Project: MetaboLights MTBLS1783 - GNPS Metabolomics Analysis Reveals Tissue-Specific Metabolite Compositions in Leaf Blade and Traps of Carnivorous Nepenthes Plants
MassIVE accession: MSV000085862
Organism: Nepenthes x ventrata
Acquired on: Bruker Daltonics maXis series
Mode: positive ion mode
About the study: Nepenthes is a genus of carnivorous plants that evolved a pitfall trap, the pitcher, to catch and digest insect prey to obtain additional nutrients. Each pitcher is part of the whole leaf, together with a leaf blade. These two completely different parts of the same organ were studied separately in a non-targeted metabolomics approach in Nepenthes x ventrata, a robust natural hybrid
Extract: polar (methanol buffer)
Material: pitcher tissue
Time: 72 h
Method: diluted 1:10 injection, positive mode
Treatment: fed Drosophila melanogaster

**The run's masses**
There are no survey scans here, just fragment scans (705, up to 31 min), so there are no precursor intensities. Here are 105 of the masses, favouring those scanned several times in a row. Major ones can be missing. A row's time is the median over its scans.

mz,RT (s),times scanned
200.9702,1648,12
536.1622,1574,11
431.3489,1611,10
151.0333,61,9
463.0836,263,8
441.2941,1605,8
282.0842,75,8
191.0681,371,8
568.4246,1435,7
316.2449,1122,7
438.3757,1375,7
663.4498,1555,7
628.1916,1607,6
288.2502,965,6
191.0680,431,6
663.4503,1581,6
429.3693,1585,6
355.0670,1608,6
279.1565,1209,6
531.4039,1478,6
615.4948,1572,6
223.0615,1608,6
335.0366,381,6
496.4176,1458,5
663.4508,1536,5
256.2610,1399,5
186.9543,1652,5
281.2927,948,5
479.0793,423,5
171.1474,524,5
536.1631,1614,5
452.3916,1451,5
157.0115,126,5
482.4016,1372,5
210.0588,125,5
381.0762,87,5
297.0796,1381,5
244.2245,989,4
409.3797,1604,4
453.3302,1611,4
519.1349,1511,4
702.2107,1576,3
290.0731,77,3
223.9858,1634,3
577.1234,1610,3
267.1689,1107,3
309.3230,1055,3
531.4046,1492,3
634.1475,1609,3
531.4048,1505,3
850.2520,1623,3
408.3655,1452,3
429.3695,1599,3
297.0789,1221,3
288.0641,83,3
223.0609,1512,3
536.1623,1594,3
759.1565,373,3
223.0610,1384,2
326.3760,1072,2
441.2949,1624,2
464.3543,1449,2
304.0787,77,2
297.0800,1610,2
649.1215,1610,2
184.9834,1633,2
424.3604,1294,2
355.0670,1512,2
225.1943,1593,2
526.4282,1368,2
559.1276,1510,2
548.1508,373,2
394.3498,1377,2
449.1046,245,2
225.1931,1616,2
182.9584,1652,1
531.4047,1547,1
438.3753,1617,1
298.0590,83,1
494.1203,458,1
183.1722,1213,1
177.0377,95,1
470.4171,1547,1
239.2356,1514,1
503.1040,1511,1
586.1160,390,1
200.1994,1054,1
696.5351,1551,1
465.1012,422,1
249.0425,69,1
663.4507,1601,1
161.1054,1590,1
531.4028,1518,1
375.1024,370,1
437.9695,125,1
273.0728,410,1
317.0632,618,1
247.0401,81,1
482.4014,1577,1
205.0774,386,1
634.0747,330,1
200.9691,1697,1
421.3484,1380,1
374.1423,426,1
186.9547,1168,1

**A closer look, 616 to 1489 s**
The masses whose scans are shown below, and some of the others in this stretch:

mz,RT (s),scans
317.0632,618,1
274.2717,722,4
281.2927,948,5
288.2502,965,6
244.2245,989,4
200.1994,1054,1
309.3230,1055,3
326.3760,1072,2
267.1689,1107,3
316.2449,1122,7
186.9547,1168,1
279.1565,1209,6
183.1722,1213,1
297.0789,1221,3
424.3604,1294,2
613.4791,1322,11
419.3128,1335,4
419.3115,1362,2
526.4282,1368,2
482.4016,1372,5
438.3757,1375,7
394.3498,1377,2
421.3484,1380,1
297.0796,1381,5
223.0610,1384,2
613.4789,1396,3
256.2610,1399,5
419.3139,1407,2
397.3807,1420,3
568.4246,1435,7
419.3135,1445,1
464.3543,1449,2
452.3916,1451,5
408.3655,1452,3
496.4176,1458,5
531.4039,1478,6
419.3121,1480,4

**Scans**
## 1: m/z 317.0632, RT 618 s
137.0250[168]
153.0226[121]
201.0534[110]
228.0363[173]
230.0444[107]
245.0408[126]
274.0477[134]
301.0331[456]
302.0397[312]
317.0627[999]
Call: Ion formula C16H13O7+; adduct and structure open.

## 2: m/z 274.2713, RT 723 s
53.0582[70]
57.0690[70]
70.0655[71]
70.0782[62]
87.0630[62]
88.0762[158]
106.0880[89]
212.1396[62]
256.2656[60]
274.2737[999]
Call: Ion C16H36NO2+, likely [M+H]+ of C16H35NO2; structure open.

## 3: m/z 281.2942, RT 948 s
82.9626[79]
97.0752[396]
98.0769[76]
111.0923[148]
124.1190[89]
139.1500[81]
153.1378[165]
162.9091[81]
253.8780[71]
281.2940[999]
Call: Tentative composition C18H37N2+. A better scan would help confirm this.

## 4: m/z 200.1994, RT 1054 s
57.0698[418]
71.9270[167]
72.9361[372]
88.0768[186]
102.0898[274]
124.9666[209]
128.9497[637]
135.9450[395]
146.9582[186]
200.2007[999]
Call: Tentative composition C12H26NO+. Much of the strong signal is not assigned to this ion.

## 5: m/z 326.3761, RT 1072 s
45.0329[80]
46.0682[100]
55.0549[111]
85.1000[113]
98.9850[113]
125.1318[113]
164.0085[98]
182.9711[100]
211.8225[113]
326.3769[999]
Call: Tentative composition C22H48N+.

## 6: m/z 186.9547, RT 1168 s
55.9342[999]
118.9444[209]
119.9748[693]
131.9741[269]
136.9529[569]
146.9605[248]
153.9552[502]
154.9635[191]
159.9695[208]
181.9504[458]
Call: Likely inorganic or metal-containing ion. (p = 0.80)

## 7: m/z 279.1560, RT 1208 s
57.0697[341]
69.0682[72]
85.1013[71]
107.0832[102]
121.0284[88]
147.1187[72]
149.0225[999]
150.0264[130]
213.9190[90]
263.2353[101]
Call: Tentative composition C16H23O4+. (p = 0.68). Class: Benzene and substituted derivatives.
Candidates for C16H22O4 [M+H]+, with the chance of each: 11% Dibutyl phthalate, CCCCOC(=O)c1ccccc1C(=O)OCCCC | 5% Diisobutyl phthalate, CC(C)COC(=O)c1ccccc1C(=O)OCC(C)C | 4% O=C1CCC2(CC1)OOC1(O2)C2CC3CC(C2)CC1C3 | 80% something else
Fragment ions: 149.0225: C8H5O3+ (C8H18O lost) | 121.0284: C7H5O2+ (C9H18O2 lost) | 85.1013: C6H13+ (C10H10O4 lost) | 57.0697: C4H9+

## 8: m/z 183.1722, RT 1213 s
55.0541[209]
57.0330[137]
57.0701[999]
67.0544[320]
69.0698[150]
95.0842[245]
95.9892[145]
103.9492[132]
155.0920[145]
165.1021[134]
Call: Tentative composition C12H23O+. A better scan would help confirm this. (p = 0.89).
Candidates for C12H24O2 [M+H-H2O]+, with the chance of each: 27% Dodecanoic acid, CCCCCCCCCCCC(=O)O | 73% something else
Fragment ions: 95.0842: C7H11+ (C5H12O lost) | 69.0698: C5H9+ (C7H14O lost) | 67.0544: C5H7+ (C7H16O lost) | 57.0701: C4H9+ (C8H14O lost) | 57.0330: C3H5O+ (C9H18 lost) | 55.0541: C4H7+ (C8H16O lost)

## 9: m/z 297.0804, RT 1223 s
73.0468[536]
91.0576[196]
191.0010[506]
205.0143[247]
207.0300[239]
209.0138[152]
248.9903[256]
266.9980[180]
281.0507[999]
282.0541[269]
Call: Likely siloxane background ion. (p = 0.95)

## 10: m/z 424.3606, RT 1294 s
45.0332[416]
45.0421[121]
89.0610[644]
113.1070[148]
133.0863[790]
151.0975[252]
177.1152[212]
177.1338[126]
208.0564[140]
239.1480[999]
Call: [M+NH4]+ of C22H46O6; a weak lead is Laureth-5, CCCCCCCCCCCCOCCOCCOCCOCCOCCO or something close to it. (p = 0.68). Class: Organooxygen compounds.
Fragment ions: 239.1480: C10H23O6+ (C12H27N lost) | 45.0332: C2H5O+

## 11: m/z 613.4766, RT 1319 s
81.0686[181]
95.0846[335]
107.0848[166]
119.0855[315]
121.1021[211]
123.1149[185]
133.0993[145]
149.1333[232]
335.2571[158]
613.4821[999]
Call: Tentative composition C39H65O5+.
Fragment ions: 613.4821: C39H65O5+ (precursor) | 335.2571: C21H35O3+ | 149.1333: C11H17+ | 121.1021: C9H13+ | 119.0855: C9H11+ | 107.0848: C8H11+ | 95.0846: C7H11+ | 81.0686: C6H9+

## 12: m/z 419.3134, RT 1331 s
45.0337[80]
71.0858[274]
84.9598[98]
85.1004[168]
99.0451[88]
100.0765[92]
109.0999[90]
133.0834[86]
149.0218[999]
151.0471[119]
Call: Ion C26H43O4+, likely [M+H]+ of C26H42O4; structure open. (p = 0.76). Class: Benzene and substituted derivatives.
Candidates for C26H42O4 [M+H]+, with the chance of each: 12% Diisononyl phthalate, CC(C)CCCCCCOC(=O)c1ccccc1C(=O)OCCCCCCC(C)C | 3% CC(C)CCCCCCCCCCCOC(=O)c1ccccc1C(=O)OCC(C)C | 85% something else
Fragment ions: 149.0218: C8H5O3+ | 109.0999: C8H13+ | 85.1004: C6H13+ | 71.0858: C5H11+ | 45.0337: C2H5O+

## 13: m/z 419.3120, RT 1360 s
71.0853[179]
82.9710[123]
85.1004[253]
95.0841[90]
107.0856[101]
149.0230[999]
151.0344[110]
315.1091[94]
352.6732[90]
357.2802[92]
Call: Ion C26H43O4+, likely [M+H]+ of C26H42O4; structure open. (p = 0.73). Class: Benzene and substituted derivatives. A better scan would help confirm this.
Candidates for C26H42O4 [M+H]+, with the chance of each: 9% Diisononyl phthalate, CC(C)CCCCCCOC(=O)c1ccccc1C(=O)OCCCCCCC(C)C | 5% bis(3,4,5-trimethylhexyl) benzene-1,2-dicarboxylate, CC(C)C(C)C(C)CCOC(=O)c1ccccc1C(=O)OCCC(C)C(C)C(C)C | 4% Octyl decyl phthalate, CCCCCCCCCCOC(=O)c1ccccc1C(=O)OCCCCCCCC | 82% something else
Fragment ions: 357.2802: C24H37O2+ (C2H6O2 lost) | 149.0230: C8H5O3+ | 107.0856: C8H11+ | 95.0841: C7H11+ | 85.1004: C6H13+ | 71.0853: C5H11+

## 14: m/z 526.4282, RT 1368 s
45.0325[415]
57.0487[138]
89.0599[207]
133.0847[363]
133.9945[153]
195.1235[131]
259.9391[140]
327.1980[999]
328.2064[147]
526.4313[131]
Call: Ion formula C27H60NO8+; adduct and structure open. A better scan would help confirm this. Much of the strong signal is not assigned to this ion.

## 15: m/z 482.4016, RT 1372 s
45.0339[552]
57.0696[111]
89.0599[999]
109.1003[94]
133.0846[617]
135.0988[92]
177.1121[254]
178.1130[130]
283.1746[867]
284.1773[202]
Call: Ion C25H56NO7+, likely [M+NH4]+ of C25H52O7; structure open. (p = 0.82). Class: Organooxygen compounds.
Candidates for C25H52O7 [M+NH4]+, with the chance of each: 12% CCCCCCCCCCCCCOCCOCCOCCOCCOCCOCCO | 7% CCCCCCCCCCCC(C)OCCOCCOCCOCCOCCOCCO (in silico) | 81% something else
Fragment ions: 283.1746: C12H27O7+ (C13H29N lost) | 109.1003: C8H13+ | 57.0696: C4H9+ | 45.0339: C2H5O+

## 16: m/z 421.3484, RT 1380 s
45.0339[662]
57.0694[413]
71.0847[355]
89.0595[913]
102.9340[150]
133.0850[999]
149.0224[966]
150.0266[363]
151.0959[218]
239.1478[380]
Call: Tentative composition C23H49O6+. (p = 0.58).
Candidates for C23H48O6 [M+H]+, with the chance of each: 32% 2-[2-[2-[2-(2-tridecoxyethoxy)ethoxy]ethoxy]ethoxy]ethanol, CCCCCCCCCCCCCOCCOCCOCCOCCOCCO | 68% something else
Fragment ions: 239.1478: C10H23O6+ (C13H26 lost) | 151.0959: C6H15O4+ | 71.0847: C5H11+ | 57.0694: C4H9+ | 45.0339: C2H5O+

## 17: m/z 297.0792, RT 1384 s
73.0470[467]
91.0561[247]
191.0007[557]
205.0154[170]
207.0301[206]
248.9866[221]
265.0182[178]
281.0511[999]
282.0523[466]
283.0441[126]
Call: Likely siloxane background ion. (p = 0.95)

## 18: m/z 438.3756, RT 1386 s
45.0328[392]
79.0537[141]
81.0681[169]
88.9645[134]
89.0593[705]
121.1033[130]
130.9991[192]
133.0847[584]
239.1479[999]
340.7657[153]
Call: Tentative composition C23H52NO6+. A better scan would help confirm this. (p = 0.73).
Candidates for C23H48O6 [M+NH4]+, with the chance of each: 24% 2-[2-[2-[2-(2-tridecoxyethoxy)ethoxy]ethoxy]ethoxy]ethanol, CCCCCCCCCCCCCOCCOCCOCCOCCOCCO | 76% something else
Fragment ions: 239.1479: C10H23O6+ (C13H29N lost) | 79.0537: C6H7+ | 45.0328: C2H5O+

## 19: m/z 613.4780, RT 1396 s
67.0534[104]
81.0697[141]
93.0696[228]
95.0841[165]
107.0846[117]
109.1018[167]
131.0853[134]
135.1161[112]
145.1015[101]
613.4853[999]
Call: Tentative composition C39H65O5+. (p = 0.88).
Fragment ions: 613.4853: C39H65O5+ (precursor) | 145.1015: C11H13+ | 135.1161: C10H15+ | 131.0853: C10H11+ | 109.1018: C8H13+ | 107.0846: C8H11+ | 95.0841: C7H11+ | 93.0696: C7H9+ | 81.0697: C6H9+ | 67.0534: C5H7+

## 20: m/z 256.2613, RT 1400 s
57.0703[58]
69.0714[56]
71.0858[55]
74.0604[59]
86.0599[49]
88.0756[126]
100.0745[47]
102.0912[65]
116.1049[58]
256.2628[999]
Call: [M+H]+ of C16H33NO; probably Palmitamide, CCCCCCCCCCCCCCCC(N)=O or a near isomer.

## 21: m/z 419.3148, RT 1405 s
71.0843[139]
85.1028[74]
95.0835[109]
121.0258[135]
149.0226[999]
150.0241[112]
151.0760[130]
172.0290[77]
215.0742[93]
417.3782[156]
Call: Ion C26H43O4+, likely [M+H]+ of C26H42O4; structure open. (p = 0.89). Class: Benzene and substituted derivatives.
Fragment ions: 151.0760: C9H11O2+ | 149.0226: C8H5O3+ | 71.0843: C5H11+

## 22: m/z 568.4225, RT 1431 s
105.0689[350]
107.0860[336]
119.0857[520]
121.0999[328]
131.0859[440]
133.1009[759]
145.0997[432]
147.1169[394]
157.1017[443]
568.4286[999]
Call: Low-mass fragments fit 157.1017 C12H13+, 147.1169 C11H15+, 133.1009 C10H13+, 131.0859 C10H11+, 119.0857 C9H11+, 107.0860 C8H11+. Formula: undetermined. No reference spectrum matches.

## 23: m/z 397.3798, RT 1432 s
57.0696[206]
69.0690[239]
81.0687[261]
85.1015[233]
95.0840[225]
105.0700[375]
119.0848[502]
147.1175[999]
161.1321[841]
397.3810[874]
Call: Ion formula C29H49+; adduct and structure open. A better scan would help confirm this. (p = 0.96).
Fragment ions: 397.3810: C29H49+ (precursor) | 161.1321: C12H17+ | 147.1175: C11H15+ | 119.0848: C9H11+ | 105.0700: C8H9+ | 85.1015: C6H13+ | 81.0687: C6H9+ | 69.0690: C5H9+ | 57.0696: C4H9+

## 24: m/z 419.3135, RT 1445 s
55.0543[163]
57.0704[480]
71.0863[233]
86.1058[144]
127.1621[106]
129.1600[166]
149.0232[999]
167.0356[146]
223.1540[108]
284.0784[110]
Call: Ion C26H43O4+, likely [M+H]+ of C26H42O4; structure open. (p = 0.86). Class: Benzene and substituted derivatives.
Candidates for C26H42O4 [M+H]+, with the chance of each: 13% Maxacalcitol, C=C1C(=CC=C2CCCC3(C)C2CCC3C(C)OCCC(C)(C)O)CC(O)CC1O | 9% Diisononyl phthalate, CC(C)CCCCCCOC(=O)c1ccccc1C(=O)OCCCCCCC(C)C | 8% bis(4,6-dimethylheptyl) benzene-1,2-dicarboxylate, CC(C)CC(C)CCCOC(=O)c1ccccc1C(=O)OCCCC(C)CC(C)C | 6% bis(4,5-dimethylheptyl) benzene-1,2-dicarboxylate, CCC(C)C(C)CCCOC(=O)c1ccccc1C(=O)OCCCC(C)C(C)CC | 6% CCCCC(C)CCCOC(=O)c1ccccc1C(=O)OCCCCCCC(C)C | 58% something else
Fragment ions: 149.0232: C8H5O3+ | 71.0863: C5H11+ | 57.0704: C4H9+ | 55.0543: C4H7+

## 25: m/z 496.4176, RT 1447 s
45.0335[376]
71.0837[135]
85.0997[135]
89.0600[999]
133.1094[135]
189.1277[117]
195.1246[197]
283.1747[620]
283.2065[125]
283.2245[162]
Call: Ion C26H58NO7+, likely [M+NH4]+ of C26H54O7; structure open. (p = 0.75). Class: Organooxygen compounds.
Candidates for C26H54O7 [M+NH4]+, with the chance of each: 38% 3,6,9,12,15,18-Hexaoxadotriacontan-1-ol, CCCCCCCCCCCCCCOCCOCCOCCOCCOCCOCCO | 3% CCCCCCCCOCCOCCOCCOCCOCCOCCOCCCCCC | 59% something else
Fragment ions: 283.1747: C12H27O7+ | 195.1246: C11H17NO2+• | 189.1277: C13H17O+ | 85.0997: C6H13+ | 45.0335: C2H5O+

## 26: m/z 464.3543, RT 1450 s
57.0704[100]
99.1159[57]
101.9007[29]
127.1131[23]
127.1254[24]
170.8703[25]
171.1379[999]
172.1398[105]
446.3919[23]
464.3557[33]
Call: Tentative composition C24H50NO7+. A better scan would help confirm this. (p = 0.85).
Candidates for C24H46O7 [M+NH4]+, with the chance of each: 16% Tetraethylene glycol di(2-ethylhexanoate), CCCCC(CC)C(=O)OCCOCCOCCOCCOC(=O)C(CC)CCCC | 3% 2-[2-[2-(2-octanoyloxyethoxy)ethoxy]ethoxy]ethyl octanoate, CCCCCCCC(=O)OCCOCCOCCOCCOC(=O)CCCCCCC | 81% something else
Fragment ions: 464.3557: C24H50NO7+ (precursor) | 171.1379: C10H19O2+ | 99.1159: C7H15+ | 57.0704: C4H9+

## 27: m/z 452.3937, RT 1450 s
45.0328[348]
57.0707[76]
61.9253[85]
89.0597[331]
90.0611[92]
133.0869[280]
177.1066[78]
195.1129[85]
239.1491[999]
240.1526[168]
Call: Ion C24H54NO6+, likely [M+NH4]+ of C24H50O6; structure open. (p = 0.75). Class: Organooxygen compounds.
Candidates for C24H50O6 [M+NH4]+, with the chance of each: 43% CCCCCCCCCCCCCCOCCOCCOCCOCCOCCO | 10% CCCCCCCOCCOCCOCCOCCOCCOCCCCCCC | 3% CCCCCCCCOCCOCCOCCOCCOCCOCCCCCC | 44% something else
Fragment ions: 239.1491: C10H23O6+ | 57.0707: C4H9+ | 45.0328: C2H5O+

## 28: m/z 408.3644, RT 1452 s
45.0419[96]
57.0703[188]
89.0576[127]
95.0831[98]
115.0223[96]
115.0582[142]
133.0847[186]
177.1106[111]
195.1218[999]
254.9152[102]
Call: Ion C22H50NO5+, likely [M+NH4]+ of C22H46O5; structure open. (p = 0.78). Class: Organooxygen compounds. A better scan would help confirm this.
Candidates for C22H46O5 [M+NH4]+, with the chance of each: 24% 2-[2-[2-(2-tetradecoxyethoxy)ethoxy]ethoxy]ethanol, CCCCCCCCCCCCCCOCCOCCOCCOCCO | 76% something else
Fragment ions: 195.1218: C8H19O5+ | 57.0703: C4H9+

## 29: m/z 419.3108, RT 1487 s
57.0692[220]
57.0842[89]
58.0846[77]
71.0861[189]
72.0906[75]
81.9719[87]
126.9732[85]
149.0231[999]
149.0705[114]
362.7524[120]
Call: Tentative composition C26H43O4+. (p = 0.50).
Fragment ions: 149.0231: C8H5O3+ | 71.0861: C5H11+ | 57.0692: C4H9+

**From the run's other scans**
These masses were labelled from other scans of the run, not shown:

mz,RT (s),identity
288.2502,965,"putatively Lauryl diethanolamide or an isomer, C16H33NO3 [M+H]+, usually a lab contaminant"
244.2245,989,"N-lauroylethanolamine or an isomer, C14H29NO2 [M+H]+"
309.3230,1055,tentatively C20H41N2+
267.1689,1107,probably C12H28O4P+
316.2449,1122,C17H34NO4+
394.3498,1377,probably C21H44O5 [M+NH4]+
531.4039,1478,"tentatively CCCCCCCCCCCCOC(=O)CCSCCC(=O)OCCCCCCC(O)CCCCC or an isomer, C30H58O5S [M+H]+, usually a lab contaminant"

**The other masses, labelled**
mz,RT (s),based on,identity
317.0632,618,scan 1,probably C16H13O7+
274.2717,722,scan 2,probably C16H35NO2 [M+H]+
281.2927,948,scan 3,tentatively C18H37N2+
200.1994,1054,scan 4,tentatively C12H26NO+ (the spectrum may be mixed)
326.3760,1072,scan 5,tentatively C22H48N+
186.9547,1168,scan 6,probably an inorganic or metal-containing ion
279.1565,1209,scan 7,tentatively C16H23O4+
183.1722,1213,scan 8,tentatively C12H23O+
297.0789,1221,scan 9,probably a siloxane background ion
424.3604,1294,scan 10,"tentatively Laureth-5 or an isomer, C22H46O6 [M+NH4]+, usually a lab contaminant"
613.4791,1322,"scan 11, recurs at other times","tentatively C39H65O5+ (perhaps background, or a peak's tail)"
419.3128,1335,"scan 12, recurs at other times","probably C26H42O4 [M+H]+ (perhaps background, or a peak's tail)"
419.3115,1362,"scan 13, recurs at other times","probably C26H42O4 [M+H]+ (perhaps background, or a peak's tail)"
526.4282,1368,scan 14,probably C27H60NO8+ (the spectrum may be mixed)
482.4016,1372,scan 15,probably C25H52O7 [M+NH4]+
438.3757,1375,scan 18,tentatively C23H52NO6+
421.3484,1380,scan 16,tentatively C23H49O6+
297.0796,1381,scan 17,probably a siloxane background ion
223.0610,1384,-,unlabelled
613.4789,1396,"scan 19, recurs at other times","tentatively C39H65O5+ (perhaps background, or a peak's tail)"
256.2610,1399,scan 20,"likely Palmitamide or an isomer, C16H33NO [M+H]+, usually a lab contaminant"
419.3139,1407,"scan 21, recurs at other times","probably C26H42O4 [M+H]+ (perhaps background, or a peak's tail)"
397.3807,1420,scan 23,probably C29H49+
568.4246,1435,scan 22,unlabelled
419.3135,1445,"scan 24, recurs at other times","probably C26H42O4 [M+H]+ (perhaps background, or a peak's tail)"
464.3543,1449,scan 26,tentatively C24H50NO7+
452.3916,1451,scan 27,probably C24H50O6 [M+NH4]+
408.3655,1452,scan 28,probably C22H46O5 [M+NH4]+
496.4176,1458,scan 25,probably C26H54O7 [M+NH4]+
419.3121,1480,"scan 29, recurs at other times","tentatively C26H43O4+ (perhaps background, or a peak's tail)"